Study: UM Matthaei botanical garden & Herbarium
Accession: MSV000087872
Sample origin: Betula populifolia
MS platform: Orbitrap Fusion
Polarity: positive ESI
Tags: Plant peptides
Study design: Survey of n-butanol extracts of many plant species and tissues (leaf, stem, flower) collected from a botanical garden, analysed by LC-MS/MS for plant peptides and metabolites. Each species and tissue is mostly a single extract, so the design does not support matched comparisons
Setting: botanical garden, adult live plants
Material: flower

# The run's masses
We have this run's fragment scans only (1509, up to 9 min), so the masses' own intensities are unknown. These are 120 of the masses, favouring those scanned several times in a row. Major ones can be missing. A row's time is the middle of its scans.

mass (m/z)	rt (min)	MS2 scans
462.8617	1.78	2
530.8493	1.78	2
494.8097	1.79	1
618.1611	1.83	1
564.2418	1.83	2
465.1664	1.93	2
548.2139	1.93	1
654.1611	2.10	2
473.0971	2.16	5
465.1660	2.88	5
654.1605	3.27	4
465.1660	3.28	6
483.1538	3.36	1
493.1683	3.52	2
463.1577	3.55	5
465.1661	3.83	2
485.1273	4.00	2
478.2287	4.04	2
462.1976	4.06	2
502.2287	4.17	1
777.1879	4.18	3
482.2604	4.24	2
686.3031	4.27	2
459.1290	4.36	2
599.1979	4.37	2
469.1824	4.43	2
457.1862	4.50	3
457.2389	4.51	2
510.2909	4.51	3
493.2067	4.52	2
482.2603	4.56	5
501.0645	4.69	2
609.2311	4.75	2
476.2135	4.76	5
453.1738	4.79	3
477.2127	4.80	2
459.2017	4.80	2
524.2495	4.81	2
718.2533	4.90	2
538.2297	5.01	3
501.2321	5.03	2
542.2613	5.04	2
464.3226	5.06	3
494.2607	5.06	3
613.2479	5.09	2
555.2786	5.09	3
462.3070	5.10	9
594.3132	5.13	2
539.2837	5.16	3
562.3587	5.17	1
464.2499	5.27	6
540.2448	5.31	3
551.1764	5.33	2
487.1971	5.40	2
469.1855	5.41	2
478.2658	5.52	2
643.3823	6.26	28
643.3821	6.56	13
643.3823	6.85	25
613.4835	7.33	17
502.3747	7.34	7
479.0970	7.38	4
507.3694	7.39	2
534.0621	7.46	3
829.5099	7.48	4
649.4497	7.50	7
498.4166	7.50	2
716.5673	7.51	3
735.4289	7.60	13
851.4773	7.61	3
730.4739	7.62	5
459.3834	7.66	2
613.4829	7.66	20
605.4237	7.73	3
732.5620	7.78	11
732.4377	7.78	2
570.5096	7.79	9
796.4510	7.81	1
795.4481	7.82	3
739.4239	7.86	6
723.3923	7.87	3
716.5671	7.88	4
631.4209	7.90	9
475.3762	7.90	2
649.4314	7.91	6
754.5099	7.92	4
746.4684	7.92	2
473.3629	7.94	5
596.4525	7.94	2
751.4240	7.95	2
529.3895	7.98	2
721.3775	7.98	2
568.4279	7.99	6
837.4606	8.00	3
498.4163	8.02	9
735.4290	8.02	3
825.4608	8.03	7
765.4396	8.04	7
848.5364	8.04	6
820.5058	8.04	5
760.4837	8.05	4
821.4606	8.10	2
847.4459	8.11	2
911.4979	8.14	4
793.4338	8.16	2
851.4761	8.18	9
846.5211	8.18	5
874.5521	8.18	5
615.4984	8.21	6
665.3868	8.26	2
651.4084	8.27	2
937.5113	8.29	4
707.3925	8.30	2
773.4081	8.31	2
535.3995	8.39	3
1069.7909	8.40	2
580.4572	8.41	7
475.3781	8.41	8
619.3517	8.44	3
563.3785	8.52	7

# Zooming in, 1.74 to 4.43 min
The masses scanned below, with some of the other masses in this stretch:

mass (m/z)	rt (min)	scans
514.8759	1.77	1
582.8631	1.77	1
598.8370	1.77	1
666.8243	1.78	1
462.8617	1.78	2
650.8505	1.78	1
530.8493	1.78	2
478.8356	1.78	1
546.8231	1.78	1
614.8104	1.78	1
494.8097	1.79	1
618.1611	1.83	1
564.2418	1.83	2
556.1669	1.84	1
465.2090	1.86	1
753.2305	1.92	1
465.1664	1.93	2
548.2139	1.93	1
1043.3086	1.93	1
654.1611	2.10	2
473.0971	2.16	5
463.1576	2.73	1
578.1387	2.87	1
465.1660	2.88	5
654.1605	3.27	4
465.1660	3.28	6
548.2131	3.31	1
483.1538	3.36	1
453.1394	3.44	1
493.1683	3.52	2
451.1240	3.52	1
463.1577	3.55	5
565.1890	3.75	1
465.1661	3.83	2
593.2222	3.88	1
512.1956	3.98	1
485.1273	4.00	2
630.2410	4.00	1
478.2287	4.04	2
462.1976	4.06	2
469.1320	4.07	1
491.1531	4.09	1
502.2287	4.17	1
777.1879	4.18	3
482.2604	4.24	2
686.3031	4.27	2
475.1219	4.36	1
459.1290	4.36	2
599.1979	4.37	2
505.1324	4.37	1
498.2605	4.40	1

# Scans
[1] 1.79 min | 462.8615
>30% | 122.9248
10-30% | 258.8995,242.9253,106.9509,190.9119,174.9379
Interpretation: Likely inorganic or metal-containing ion.

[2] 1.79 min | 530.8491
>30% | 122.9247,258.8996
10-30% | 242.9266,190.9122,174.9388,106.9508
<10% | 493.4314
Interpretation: Likely inorganic or metal-containing ion.

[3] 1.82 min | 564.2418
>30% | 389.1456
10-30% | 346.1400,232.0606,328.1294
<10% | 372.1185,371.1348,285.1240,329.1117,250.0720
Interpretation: Formula candidates: C26H39NNaO11+, score 0.27.

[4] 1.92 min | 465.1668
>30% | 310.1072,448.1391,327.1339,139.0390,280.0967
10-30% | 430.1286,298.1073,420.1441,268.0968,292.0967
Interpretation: Likely formula C25H24N2O7 ([M+H]+, ion C25H25N2O7+).
Fragment ions:
- 139.0390 = C7H7O3+
- 268.0968 = C16H14NO3+
- 280.0967 = C17H14NO3+
- 292.0967 = C18H14NO3+
- 298.1073 = C17H16NO4+
- 310.1072 = C18H16NO4+
- 327.1339 = C18H19N2O4+
- 420.1441 = C24H22NO6+ (CH3NO lost)
- 430.1286 = C25H20NO6+ (H2O + NH3 lost)
- 448.1391 = C25H22NO7+ (NH3 lost)

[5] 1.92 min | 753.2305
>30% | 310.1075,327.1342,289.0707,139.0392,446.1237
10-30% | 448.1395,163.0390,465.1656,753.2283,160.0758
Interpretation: Formula candidates: C28H41N4O20+, score 0.15. Small ions: 139.0392 C7H7O3+.

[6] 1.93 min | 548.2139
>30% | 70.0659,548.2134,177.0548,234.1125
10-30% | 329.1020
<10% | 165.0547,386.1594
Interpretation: Likely formula C27H33NO11 ([M+H]+, ion C27H34NO11+). Likely class: Flavonoids.
Fragment ions:
- 70.0659 = C4H8N+
- 165.0547 = C9H9O3+
- 177.0548 = C10H9O3+
- 234.1125 = C13H16NO3+
- 329.1020 = C18H17O6+
- 548.2134 = precursor

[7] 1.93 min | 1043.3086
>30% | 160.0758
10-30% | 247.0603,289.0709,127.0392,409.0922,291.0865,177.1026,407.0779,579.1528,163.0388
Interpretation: Small ions: 127.0392 C6H7O3+.

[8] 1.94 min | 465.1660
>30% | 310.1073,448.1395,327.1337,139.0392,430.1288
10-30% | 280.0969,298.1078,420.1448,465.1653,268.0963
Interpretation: Likely formula C25H24N2O7 ([M+H]+, ion C25H25N2O7+).
Fragment ions:
- 139.0392 = C7H7O3+
- 268.0963 = C16H14NO3+
- 280.0969 = C17H14NO3+
- 298.1078 = C17H16NO4+
- 310.1073 = C18H16NO4+
- 327.1337 = C18H19N2O4+
- 420.1448 = C24H22NO6+ (CH3NO lost)
- 430.1288 = C25H20NO6+ (H2O + NH3 lost)
- 448.1395 = C25H22NO7+ (NH3 lost)
- 465.1653 = precursor

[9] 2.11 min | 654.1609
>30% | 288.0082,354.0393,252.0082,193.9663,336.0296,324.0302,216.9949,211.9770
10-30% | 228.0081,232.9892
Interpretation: Formula candidates: C27H32N3O14S+, score 0.17.

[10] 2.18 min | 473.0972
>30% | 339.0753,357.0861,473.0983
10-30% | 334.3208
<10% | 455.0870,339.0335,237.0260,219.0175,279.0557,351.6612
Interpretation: Formula candidates: C25H17N2O8+, score 0.31.

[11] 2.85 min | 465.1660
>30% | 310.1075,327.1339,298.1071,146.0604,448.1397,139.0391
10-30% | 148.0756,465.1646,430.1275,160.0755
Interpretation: Likely formula C25H24N2O7 ([M+H]+, ion C25H25N2O7+).
Fragment ions:
- 139.0391 = C7H7O3+
- 146.0604 = C9H8NO+
- 148.0756 = C9H10NO+
- 160.0755 = C10H10NO+
- 298.1071 = C17H16NO4+
- 310.1075 = C18H16NO4+
- 327.1339 = C18H19N2O4+
- 430.1275 = C25H20NO6+ (H2O + NH3 lost)
- 448.1397 = C25H22NO7+ (NH3 lost)
- 465.1646 = precursor

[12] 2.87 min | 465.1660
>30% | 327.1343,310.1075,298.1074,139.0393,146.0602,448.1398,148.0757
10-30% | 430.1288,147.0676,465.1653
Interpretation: Likely formula C25H24N2O7 ([M+H]+, ion C25H25N2O7+).
Fragment ions:
- 139.0393 = C7H7O3+
- 146.0602 = C9H8NO+
- 147.0676 = C9H9NO+•
- 148.0757 = C9H10NO+
- 298.1074 = C17H16NO4+
- 310.1075 = C18H16NO4+
- 327.1343 = C18H19N2O4+
- 430.1288 = C25H20NO6+ (H2O + NH3 lost)
- 448.1398 = C25H22NO7+ (NH3 lost)
- 465.1653 = precursor

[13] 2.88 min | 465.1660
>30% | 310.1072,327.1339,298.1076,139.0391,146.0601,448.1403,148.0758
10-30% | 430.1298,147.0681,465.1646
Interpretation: Likely formula C25H24N2O7 ([M+H]+, ion C25H25N2O7+).
Fragment ions:
- 139.0391 = C7H7O3+
- 146.0601 = C9H8NO+
- 147.0681 = C9H9NO+•
- 148.0758 = C9H10NO+
- 298.1076 = C17H16NO4+
- 310.1072 = C18H16NO4+
- 327.1339 = C18H19N2O4+
- 430.1298 = C25H20NO6+ (H2O + NH3 lost)
- 448.1403 = C25H22NO7+ (NH3 lost)
- 465.1646 = precursor

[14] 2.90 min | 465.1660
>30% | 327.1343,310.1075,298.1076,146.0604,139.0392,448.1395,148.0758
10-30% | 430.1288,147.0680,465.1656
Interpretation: Likely formula C25H24N2O7 ([M+H]+, ion C25H25N2O7+).
Fragment ions:
- 139.0392 = C7H7O3+
- 146.0604 = C9H8NO+
- 147.0680 = C9H9NO+•
- 148.0758 = C9H10NO+
- 298.1076 = C17H16NO4+
- 310.1075 = C18H16NO4+
- 327.1343 = C18H19N2O4+
- 430.1288 = C25H20NO6+ (H2O + NH3 lost)
- 448.1395 = C25H22NO7+ (NH3 lost)
- 465.1656 = precursor

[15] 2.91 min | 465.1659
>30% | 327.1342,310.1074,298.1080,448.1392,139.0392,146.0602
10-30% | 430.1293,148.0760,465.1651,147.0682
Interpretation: Likely formula C25H24N2O7 ([M+H]+, ion C25H25N2O7+).
Fragment ions:
- 139.0392 = C7H7O3+
- 146.0602 = C9H8NO+
- 147.0682 = C9H9NO+•
- 148.0760 = C9H10NO+
- 298.1080 = C17H16NO4+
- 310.1074 = C18H16NO4+
- 327.1342 = C18H19N2O4+
- 430.1293 = C25H20NO6+ (H2O + NH3 lost)
- 448.1392 = C25H22NO7+ (NH3 lost)
- 465.1651 = precursor

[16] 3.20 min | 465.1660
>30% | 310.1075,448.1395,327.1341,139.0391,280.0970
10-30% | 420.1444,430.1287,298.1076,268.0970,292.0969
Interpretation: Likely formula C25H24N2O7 ([M+H]+, ion C25H25N2O7+).
Fragment ions:
- 139.0391 = C7H7O3+
- 268.0970 = C16H14NO3+
- 280.0970 = C17H14NO3+
- 292.0969 = C18H14NO3+
- 298.1076 = C17H16NO4+
- 310.1075 = C18H16NO4+
- 327.1341 = C18H19N2O4+
- 420.1444 = C24H22NO6+ (CH3NO lost)
- 430.1287 = C25H20NO6+ (H2O + NH3 lost)
- 448.1395 = C25H22NO7+ (NH3 lost)

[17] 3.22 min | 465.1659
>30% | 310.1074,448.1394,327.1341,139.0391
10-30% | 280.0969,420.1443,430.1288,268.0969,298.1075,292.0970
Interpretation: Likely formula C25H24N2O7 ([M+H]+, ion C25H25N2O7+).
Fragment ions:
- 139.0391 = C7H7O3+
- 268.0969 = C16H14NO3+
- 280.0969 = C17H14NO3+
- 292.0970 = C18H14NO3+
- 298.1075 = C17H16NO4+
- 310.1074 = C18H16NO4+
- 327.1341 = C18H19N2O4+
- 420.1443 = C24H22NO6+ (CH3NO lost)
- 430.1288 = C25H20NO6+ (H2O + NH3 lost)
- 448.1394 = C25H22NO7+ (NH3 lost)

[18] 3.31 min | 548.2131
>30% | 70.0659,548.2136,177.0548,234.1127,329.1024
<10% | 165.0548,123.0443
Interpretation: Likely formula C27H33NO11 ([M+H]+, ion C27H34NO11+). Likely class: Flavonoids.
Fragment ions:
- 70.0659 = C4H8N+
- 165.0548 = C9H9O3+
- 177.0548 = C10H9O3+
- 234.1127 = C13H16NO3+
- 329.1024 = C18H17O6+
- 548.2136 = precursor

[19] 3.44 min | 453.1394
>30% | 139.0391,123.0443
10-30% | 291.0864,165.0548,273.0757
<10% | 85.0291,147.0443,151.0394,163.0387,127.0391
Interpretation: Likely formula C21H24O11 ([M+H]+, ion C21H25O11+). Likely class: Flavonoids.
Fragment ions:
- 85.0291 = C4H5O2+
- 123.0443 = C7H7O2+
- 139.0391 = C7H7O3+
- 147.0443 = C9H7O2+
- 151.0394 = C8H7O3+
- 165.0548 = C9H9O3+
- 273.0757 = C15H13O5+
- 291.0864 = C15H15O6+
Chance of each structure for C21H24O11 [M+H]+:
- Catechin 7-O-glucopyranoside, OCC1OC(Oc2cc(O)c3c(c2)OC(c2ccc(O)c(O)c2)C(O)C3)C(O)C(O)C1O, p=0.50
- Catechin-5-O-glucoside, OCC1OC(Oc2cc(O)cc3c2CC(O)C(c2ccc(O)c(O)c2)O3)C(O)C(O)C1O, p=0.17
- Catechin 4'-O-glucopyranoside, OCC1OC(Oc2ccc(C3Oc4cc(O)cc(O)c4CC3O)cc2O)C(O)C(O)C1O, p=0.07
- Catechin 3'-glucoside, OCC1OC(Oc2cc(C3Oc4cc(O)cc(O)c4CC3O)ccc2O)C(O)C(O)C1O, p=0.05
- other, p=0.21

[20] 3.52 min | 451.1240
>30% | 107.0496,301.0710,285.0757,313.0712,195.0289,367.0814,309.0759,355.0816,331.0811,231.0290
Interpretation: Level 3: C21H22O11 | [M+H]+ | O=C1c2c(cc(O)c(C3OC(CO)C(O)C(O)C3O)c2O)OC(c2ccc(O)cc2)C1O or isomer.
Fragment ions:
- 107.0496 = C7H7O+
- 195.0289 = C9H7O5+
- 231.0290 = C12H7O5+
- 285.0757 = C16H13O5+
- 301.0710 = C16H13O6+
- 309.0759 = C18H13O5+
- 313.0712 = C17H13O6+
- 355.0816 = C19H15O7+
- 367.0814 = C20H15O7+

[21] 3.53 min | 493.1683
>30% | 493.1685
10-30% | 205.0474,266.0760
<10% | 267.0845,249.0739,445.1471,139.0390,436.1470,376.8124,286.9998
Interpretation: Likely formula C22H30O11 ([M+Na]+, ion C22H30NaO11+).
Fragment ions:
- 139.0390 = C7H7O3+
- 205.0474 = C9H10NaO4+
- 249.0739 = C11H14NaO5+
- 266.0760 = C11H15NaO6+•
- 267.0845 = C11H16NaO6+
- 286.9998 = C8H8NaO10+
- 445.1471 = C21H26NaO9+ (CH4O2 lost)
- 493.1685 = precursor
Chance of each structure for C22H30O11 [M+Na]+:
- COc1cc(C(O)C(CO)Oc2c(OC)cc(C(O)C(O)CO)cc2OC)cc(OC)c1O (in silico), p=0.18
- other, p=0.82

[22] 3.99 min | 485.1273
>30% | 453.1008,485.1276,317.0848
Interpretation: Likely formula C19H26O13 ([M+Na]+, ion C19H26NaO13+).
Fragment ions:
- 317.0848 = C11H18NaO9+
- 453.1008 = C18H22NaO12+ (CH4O lost)
- 485.1276 = precursor

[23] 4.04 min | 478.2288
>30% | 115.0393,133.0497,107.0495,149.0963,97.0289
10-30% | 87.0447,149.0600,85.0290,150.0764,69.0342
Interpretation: C21H32O11, [M+NH4]+, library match (level 2). SMILES CC(CCc1ccc(O)cc1)OC1OC(COC2OCC(O)(CO)C2O)C(O)C(O)C1O No standard was run, so an isomer is possible. Belongs to Fatty Acyls.
Fragment ions:
- 69.0342 = C4H5O+
- 85.0290 = C4H5O2+
- 87.0447 = C4H7O2+
- 97.0289 = C5H5O2+
- 107.0495 = C7H7O+
- 115.0393 = C5H7O3+
- 133.0497 = C5H9O4+
- 149.0600 = C9H9O2+
- 149.0963 = C10H13O+
- 150.0764 = C5H12NO4+

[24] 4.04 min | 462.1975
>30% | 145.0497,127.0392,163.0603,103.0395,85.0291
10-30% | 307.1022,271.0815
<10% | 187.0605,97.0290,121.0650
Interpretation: Likely formula C20H28O11 ([M+NH4]+, ion C20H32NO11+). Likely class: Saccharolipids.
Fragment ions:
- 85.0291 = C4H5O2+
- 97.0290 = C5H5O2+
- 103.0395 = C4H7O3+
- 121.0650 = C8H9O+
- 127.0392 = C6H7O3+
- 145.0497 = C6H9O4+
- 163.0603 = C6H11O5+
- 187.0605 = C8H11O5+
- 271.0815 = C12H15O7+
- 307.1022 = C12H19O9+
Chance of each structure for C20H28O11 [M+NH4]+:
- CC(O)(CC(=O)O)CC(=O)OCC1OC(OCCc2ccc(O)cc2)C(O)C(O)C1O (in silico), p=0.19
- other, p=0.81

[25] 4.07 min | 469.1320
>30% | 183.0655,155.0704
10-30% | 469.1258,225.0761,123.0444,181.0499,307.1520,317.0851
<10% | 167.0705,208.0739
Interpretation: Likely formula C19H26O12 ([M+Na]+, ion C19H26NaO12+).
Fragment ions:
- 123.0444 = C7H7O2+
- 155.0704 = C8H11O3+
- 167.0705 = C9H11O3+
- 181.0499 = C9H9O4+
- 183.0655 = C9H11O4+
- 225.0761 = C11H13O5+
- 307.1520 = C15H24NaO5+
- 317.0851 = C11H18NaO9+

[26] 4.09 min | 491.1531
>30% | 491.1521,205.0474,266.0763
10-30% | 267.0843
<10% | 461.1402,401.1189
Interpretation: Likely formula C22H28O11 ([M+Na]+, ion C22H28NaO11+).
Fragment ions:
- 205.0474 = C9H10NaO4+
- 266.0763 = C11H15NaO6+•
- 267.0843 = C11H16NaO6+
- 461.1402 = C21H26NaO10+ (CH2O lost)
- 491.1521 = precursor
Chance of each structure for C22H28O11 [M+Na]+:
- COc1cc(C(=O)C(CO)Oc2c(OC)cc(C(O)C(O)CO)cc2OC)cc(OC)c1O (in silico), p=0.19
- other, p=0.81

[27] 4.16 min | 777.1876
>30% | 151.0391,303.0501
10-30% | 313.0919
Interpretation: The ion is C35H37O20+.
Fragment ions:
- 151.0391 = C8H7O3+
- 303.0501 = C15H11O7+
- 313.0919 = C14H17O8+

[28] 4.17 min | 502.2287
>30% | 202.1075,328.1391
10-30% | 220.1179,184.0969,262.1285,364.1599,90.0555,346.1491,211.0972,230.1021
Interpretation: Likely formula C23H35NO11 ([M+H]+, ion C23H36NO11+).
Fragment ions:
- 90.0555 = C3H8NO2+
- 184.0969 = C9H14NO3+
- 202.1075 = C9H16NO4+
- 211.0972 = C11H15O4+
- 220.1179 = C9H18NO5+
- 230.1021 = C10H16NO5+
- 262.1285 = C11H20NO6+
- 328.1391 = C15H22NO7+
- 346.1491 = C15H24NO8+
- 364.1599 = C15H26NO9+

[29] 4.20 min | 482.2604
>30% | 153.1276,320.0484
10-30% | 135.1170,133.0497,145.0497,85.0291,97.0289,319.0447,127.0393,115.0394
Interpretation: Likely formula C21H36O11 ([M+NH4]+, ion C21H40NO11+).
Fragment ions:
- 85.0291 = C4H5O2+
- 97.0289 = C5H5O2+
- 115.0394 = C5H7O3+
- 127.0393 = C6H7O3+
- 133.0497 = C5H9O4+
- 135.1170 = C10H15+
- 145.0497 = C6H9O4+
- 153.1276 = C10H17O+

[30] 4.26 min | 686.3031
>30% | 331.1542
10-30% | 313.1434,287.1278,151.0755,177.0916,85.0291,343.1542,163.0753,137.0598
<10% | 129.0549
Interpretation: Likely formula C32H44O15 ([M+NH4]+, ion C32H48NO15+). Likely class: 2-arylbenzofuran flavonoids.
Fragment ions:
- 85.0291 = C4H5O2+
- 129.0549 = C6H9O3+
- 137.0598 = C8H9O2+
- 151.0755 = C9H11O2+
- 163.0753 = C10H11O2+
- 177.0916 = C11H13O2+
- 287.1278 = C17H19O4+
- 313.1434 = C19H21O4+
- 331.1542 = C19H23O5+
- 343.1542 = C20H23O5+
Chance of each structure for C32H44O15 [M+NH4]+:
- COc1cc(C2Oc3c(OC)cc(CCCO)cc3C2COC2OC(COC3OC(C)C(O)C(O)C3O)C(O)C(O)C2O)ccc1O, p=0.11
- COc1cc(C2Oc3c(OC)cc(CCCOC4OC(CO)C(O)C(O)C4O)cc3C2COC2OC(C)C(O)C(O)C2O)ccc1O, p=0.05
- COc1cc(C2Oc3c(OC)cc(CCCO)cc3C2COC2OC(CO)C(O)C(O)C2O)ccc1OC1OC(C)C(O)C(O)C1O (in silico), p=0.05
- other, p=0.79

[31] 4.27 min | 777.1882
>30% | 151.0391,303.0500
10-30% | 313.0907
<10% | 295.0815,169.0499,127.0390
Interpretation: The ion is C35H37O20+.
Fragment ions:
- 151.0391 = C8H7O3+
- 295.0815 = C14H15O7+
- 303.0500 = C15H11O7+
- 313.0907 = C14H17O8+

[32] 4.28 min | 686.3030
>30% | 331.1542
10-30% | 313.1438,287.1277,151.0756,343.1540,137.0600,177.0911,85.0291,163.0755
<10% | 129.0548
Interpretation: Likely formula C32H44O15 ([M+NH4]+, ion C32H48NO15+).
Fragment ions:
- 85.0291 = C4H5O2+
- 129.0548 = C6H9O3+
- 137.0600 = C8H9O2+
- 151.0756 = C9H11O2+
- 163.0755 = C10H11O2+
- 177.0911 = C11H13O2+
- 287.1277 = C17H19O4+
- 313.1438 = C19H21O4+
- 331.1542 = C19H23O5+
- 343.1540 = C20H23O5+
Chance of each structure for C32H44O15 [M+NH4]+:
- COc1cc(C2Oc3c(OC)cc(CCCO)cc3C2COC2OC(COC3OC(C)C(O)C(O)C3O)C(O)C(O)C2O)ccc1O, p=0.11
- COc1cc(C2Oc3c(OC)cc(CCCOC4OC(CO)C(O)C(O)C4O)cc3C2COC2OC(C)C(O)C(O)C2O)ccc1O, p=0.05
- COc1cc(C2Oc3c(OC)cc(CCCO)cc3C2COC2OC(CO)C(O)C(O)C2O)ccc1OC1OC(C)C(O)C(O)C1O (in silico), p=0.05
- other, p=0.79

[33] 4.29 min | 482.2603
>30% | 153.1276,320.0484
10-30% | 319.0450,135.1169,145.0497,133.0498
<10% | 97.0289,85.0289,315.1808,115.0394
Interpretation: Likely formula C21H36O11 ([M+NH4]+, ion C21H40NO11+).
Fragment ions:
- 85.0289 = C4H5O2+
- 97.0289 = C5H5O2+
- 115.0394 = C5H7O3+
- 133.0498 = C5H9O4+
- 135.1169 = C10H15+
- 145.0497 = C6H9O4+
- 153.1276 = C10H17O+
- 315.1808 = C16H27O6+

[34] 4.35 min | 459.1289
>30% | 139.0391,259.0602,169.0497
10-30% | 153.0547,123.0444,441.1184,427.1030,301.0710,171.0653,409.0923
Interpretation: The ion is C23H23O10+.
Fragment ions:
- 123.0444 = C7H7O2+
- 139.0391 = C7H7O3+
- 153.0547 = C8H9O3+
- 169.0497 = C8H9O4+
- 171.0653 = C8H11O4+
- 259.0602 = C14H11O5+
- 301.0710 = C16H13O6+
- 409.0923 = C22H17O8+
- 427.1030 = C22H19O9+ (CH4O lost)
- 441.1184 = C23H21O9+ (H2O lost)

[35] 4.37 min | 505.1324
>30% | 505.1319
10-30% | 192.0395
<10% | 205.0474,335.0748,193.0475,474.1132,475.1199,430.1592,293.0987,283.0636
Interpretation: Likely formula C22H26O12 ([M+Na]+, ion C22H26NaO12+).
Fragment ions:
- 192.0395 = C8H9NaO4+•
- 193.0475 = C8H10NaO4+
- 205.0474 = C9H10NaO4+
- 283.0636 = C7H16NaO10+
- 293.0987 = C13H18NaO6+
- 474.1132 = C21H23NaO11+•
- 475.1199 = C21H24NaO11+ (CH2O lost)
- 505.1319 = precursor

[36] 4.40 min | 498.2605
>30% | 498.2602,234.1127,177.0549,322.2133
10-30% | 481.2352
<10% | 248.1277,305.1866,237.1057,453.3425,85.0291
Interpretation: Di-feruloyl-spermidine, COc1cc(C=CC(=O)NCCCCNCCCNC(=O)C=Cc2ccc(O)c(OC)c2)ccc1O or a close isomer (C27H35N3O6, [M+H]+).
Fragment ions:
- 85.0291 = C4H5O2+
- 177.0549 = C10H9O3+
- 234.1127 = C13H16NO3+
- 248.1277 = C14H18NO3+
- 305.1866 = C17H25N2O3+
- 322.2133 = C17H28N3O3+
- 481.2352 = C27H33N2O6+ (NH3 lost)
- 498.2602 = precursor
Chance of each structure for C27H35N3O6 [M+H]+:
- Di-feruloyl-spermidine, COc1cc(C=CC(=O)NCCCCNCCCNC(=O)C=Cc2ccc(O)c(OC)c2)ccc1O, p=0.40
- COc1cc(C=CC(=O)NCCCN(CCCCN)C(=O)C=Cc2ccc(O)c(OC)c2)ccc1O, p=0.14
- COc1cc(C=CC(=O)NCCCCN(CCCN)C(=O)C=Cc2ccc(O)c(OC)c2)ccc1O, p=0.10
- other, p=0.36

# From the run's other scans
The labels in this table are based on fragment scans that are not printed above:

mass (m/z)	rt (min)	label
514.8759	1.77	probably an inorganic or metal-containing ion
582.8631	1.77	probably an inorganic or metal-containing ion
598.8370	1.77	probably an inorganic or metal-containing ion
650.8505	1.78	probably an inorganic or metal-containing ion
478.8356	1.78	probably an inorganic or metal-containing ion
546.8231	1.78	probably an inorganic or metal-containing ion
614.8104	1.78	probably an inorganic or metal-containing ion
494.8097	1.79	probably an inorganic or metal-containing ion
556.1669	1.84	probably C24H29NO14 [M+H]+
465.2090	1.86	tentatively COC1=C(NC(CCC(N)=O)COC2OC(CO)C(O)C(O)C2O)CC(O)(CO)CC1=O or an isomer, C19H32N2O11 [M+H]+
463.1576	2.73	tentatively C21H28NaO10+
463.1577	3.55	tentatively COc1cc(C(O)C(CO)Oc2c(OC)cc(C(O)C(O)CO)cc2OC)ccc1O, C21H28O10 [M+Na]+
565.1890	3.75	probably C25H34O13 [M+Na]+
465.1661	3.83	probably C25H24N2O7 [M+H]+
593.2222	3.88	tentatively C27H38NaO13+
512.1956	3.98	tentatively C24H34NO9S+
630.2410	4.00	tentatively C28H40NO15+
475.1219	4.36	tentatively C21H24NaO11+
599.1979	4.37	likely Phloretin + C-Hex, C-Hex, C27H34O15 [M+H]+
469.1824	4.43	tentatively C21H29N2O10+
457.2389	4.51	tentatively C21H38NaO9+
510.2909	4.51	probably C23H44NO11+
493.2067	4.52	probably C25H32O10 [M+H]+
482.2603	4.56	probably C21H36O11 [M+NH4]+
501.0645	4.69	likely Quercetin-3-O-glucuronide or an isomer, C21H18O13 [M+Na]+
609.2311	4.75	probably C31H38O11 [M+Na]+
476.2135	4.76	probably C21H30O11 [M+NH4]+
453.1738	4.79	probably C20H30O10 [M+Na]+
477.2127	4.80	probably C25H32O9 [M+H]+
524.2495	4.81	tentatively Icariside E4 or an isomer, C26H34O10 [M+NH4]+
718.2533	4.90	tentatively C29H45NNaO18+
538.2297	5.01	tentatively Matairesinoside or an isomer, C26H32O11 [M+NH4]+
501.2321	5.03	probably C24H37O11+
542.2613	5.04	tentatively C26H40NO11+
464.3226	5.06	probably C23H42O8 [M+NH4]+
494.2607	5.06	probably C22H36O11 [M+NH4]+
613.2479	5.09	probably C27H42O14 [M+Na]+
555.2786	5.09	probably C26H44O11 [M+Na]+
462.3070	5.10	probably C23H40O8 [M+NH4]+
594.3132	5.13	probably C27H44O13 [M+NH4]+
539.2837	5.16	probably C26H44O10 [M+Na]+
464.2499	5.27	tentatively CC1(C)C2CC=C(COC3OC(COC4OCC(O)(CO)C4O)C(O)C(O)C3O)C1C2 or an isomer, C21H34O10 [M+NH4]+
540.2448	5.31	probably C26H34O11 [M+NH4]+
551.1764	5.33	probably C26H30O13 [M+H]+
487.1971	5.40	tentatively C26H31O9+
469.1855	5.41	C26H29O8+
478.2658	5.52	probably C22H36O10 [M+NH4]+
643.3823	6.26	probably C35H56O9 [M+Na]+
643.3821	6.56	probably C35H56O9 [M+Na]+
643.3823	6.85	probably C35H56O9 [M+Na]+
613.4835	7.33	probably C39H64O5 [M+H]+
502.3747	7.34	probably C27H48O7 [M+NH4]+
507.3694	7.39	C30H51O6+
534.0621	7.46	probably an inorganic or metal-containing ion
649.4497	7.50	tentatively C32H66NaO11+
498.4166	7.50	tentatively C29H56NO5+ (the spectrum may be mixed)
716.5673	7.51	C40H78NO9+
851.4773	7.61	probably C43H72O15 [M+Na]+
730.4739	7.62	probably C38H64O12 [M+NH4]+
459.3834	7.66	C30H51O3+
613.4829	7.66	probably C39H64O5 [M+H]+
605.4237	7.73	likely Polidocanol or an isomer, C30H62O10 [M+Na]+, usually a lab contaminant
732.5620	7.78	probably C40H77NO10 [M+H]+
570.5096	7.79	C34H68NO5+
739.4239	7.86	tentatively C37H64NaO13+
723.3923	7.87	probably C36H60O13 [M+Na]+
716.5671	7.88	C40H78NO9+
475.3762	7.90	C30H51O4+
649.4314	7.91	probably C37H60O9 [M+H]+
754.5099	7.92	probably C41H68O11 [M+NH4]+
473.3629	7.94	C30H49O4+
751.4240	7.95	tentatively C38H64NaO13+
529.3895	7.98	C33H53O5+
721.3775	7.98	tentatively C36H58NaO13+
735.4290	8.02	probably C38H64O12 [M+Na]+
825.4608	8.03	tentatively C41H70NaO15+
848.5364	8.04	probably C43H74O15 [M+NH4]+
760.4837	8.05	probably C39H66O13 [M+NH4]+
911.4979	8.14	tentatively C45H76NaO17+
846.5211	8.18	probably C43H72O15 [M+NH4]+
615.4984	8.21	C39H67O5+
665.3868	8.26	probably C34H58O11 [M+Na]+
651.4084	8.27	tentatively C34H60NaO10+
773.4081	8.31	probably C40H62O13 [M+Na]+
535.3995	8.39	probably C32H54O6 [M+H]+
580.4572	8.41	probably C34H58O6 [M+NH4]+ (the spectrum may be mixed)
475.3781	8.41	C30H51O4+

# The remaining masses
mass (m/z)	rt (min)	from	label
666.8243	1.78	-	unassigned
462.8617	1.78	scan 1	probably an inorganic or metal-containing ion
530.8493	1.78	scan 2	probably an inorganic or metal-containing ion
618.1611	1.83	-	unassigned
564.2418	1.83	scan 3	unassigned
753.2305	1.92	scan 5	unassigned
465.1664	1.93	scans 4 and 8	probably C25H24N2O7 [M+H]+
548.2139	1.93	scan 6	probably C27H33NO11 [M+H]+
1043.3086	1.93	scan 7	unassigned
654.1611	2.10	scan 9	unassigned
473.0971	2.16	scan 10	unassigned
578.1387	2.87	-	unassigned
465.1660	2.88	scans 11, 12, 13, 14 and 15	probably C25H24N2O7 [M+H]+
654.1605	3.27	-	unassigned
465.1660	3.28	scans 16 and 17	probably C25H24N2O7 [M+H]+
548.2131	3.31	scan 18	probably C27H33NO11 [M+H]+
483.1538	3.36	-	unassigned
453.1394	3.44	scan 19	probably C21H24O11 [M+H]+
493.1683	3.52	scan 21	probably C22H30O11 [M+Na]+
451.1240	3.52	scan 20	tentatively O=C1c2c(cc(O)c(C3OC(CO)C(O)C(O)C3O)c2O)OC(c2ccc(O)cc2)C1O or an isomer, C21H22O11 [M+H]+
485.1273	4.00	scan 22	probably C19H26O13 [M+Na]+
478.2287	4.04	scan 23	putatively CC(CCc1ccc(O)cc1)OC1OC(COC2OCC(O)(CO)C2O)C(O)C(O)C1O or an isomer, C21H32O11 [M+NH4]+
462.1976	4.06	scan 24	probably C20H28O11 [M+NH4]+
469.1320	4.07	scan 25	probably C19H26O12 [M+Na]+
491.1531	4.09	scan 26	probably C22H28O11 [M+Na]+
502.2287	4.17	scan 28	probably C23H35NO11 [M+H]+
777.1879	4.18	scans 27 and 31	C35H37O20+
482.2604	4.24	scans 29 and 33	probably C21H36O11 [M+NH4]+
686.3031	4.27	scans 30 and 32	probably C32H44O15 [M+NH4]+
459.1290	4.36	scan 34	C23H23O10+
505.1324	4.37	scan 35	probably C22H26O12 [M+Na]+
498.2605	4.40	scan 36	Di-feruloyl-spermidine or an isomer, C27H35N3O6 [M+H]+
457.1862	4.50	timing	probably [M+H-2H2O]+ of the molecule that gives 493.2067 (C25H32O10)
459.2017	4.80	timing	probably [M+H-H2O]+ of the molecule that gives 477.2127 (C25H32O9)
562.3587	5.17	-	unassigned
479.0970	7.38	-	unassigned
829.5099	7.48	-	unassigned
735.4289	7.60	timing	probably [M+Na]+ of the molecule that gives 730.4739 (C38H64O12)
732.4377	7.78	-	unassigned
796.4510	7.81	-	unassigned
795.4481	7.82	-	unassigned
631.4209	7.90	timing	probably [M+H-H2O]+ of the molecule that gives 649.4314 (C37H60O9)
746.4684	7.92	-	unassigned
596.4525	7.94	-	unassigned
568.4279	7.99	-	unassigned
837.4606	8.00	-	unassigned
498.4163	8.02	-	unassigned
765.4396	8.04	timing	probably [M+Na]+ of the molecule that gives 760.4837 (C39H66O13)
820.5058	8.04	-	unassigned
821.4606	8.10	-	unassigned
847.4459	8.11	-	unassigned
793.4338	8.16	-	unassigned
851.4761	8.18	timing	probably [M+Na]+ of the molecule that gives 846.5211 (C43H72O15)
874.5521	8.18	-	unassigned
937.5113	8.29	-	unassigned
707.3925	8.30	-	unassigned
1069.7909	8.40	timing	probably [2M+H]+ of the molecule that gives 535.3995 (C32H54O6)
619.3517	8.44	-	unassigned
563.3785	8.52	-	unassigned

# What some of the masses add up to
- At 4.52 min, 2 masses probably come from one molecule, C25H32O10: 493.2067 [M+H]+ and 457.1862 [M+H-2H2O]+.
- At 4.80 min, 2 masses probably come from one molecule, C25H32O9: 477.2127 [M+H]+ and 459.2017 [M+H-H2O]+.
- At 7.62 min, 2 masses probably come from one molecule, C38H64O12: 730.4739 [M+NH4]+ and 735.4289 [M+Na]+.
- At 7.91 min, 2 masses probably come from one molecule, C37H60O9: 649.4314 [M+H]+ and 631.4209 [M+H-H2O]+.
- At 8.05 min, 2 masses probably come from one molecule, C39H66O13: 760.4837 [M+NH4]+ and 765.4396 [M+Na]+.
- At 8.18 min, 2 masses probably come from one molecule, C43H72O15: 846.5211 [M+NH4]+ and 851.4761 [M+Na]+.
- At 8.39 min, 2 masses probably come from one molecule, C32H54O6: 535.3995 [M+H]+ and 1069.7909 [2M+H]+.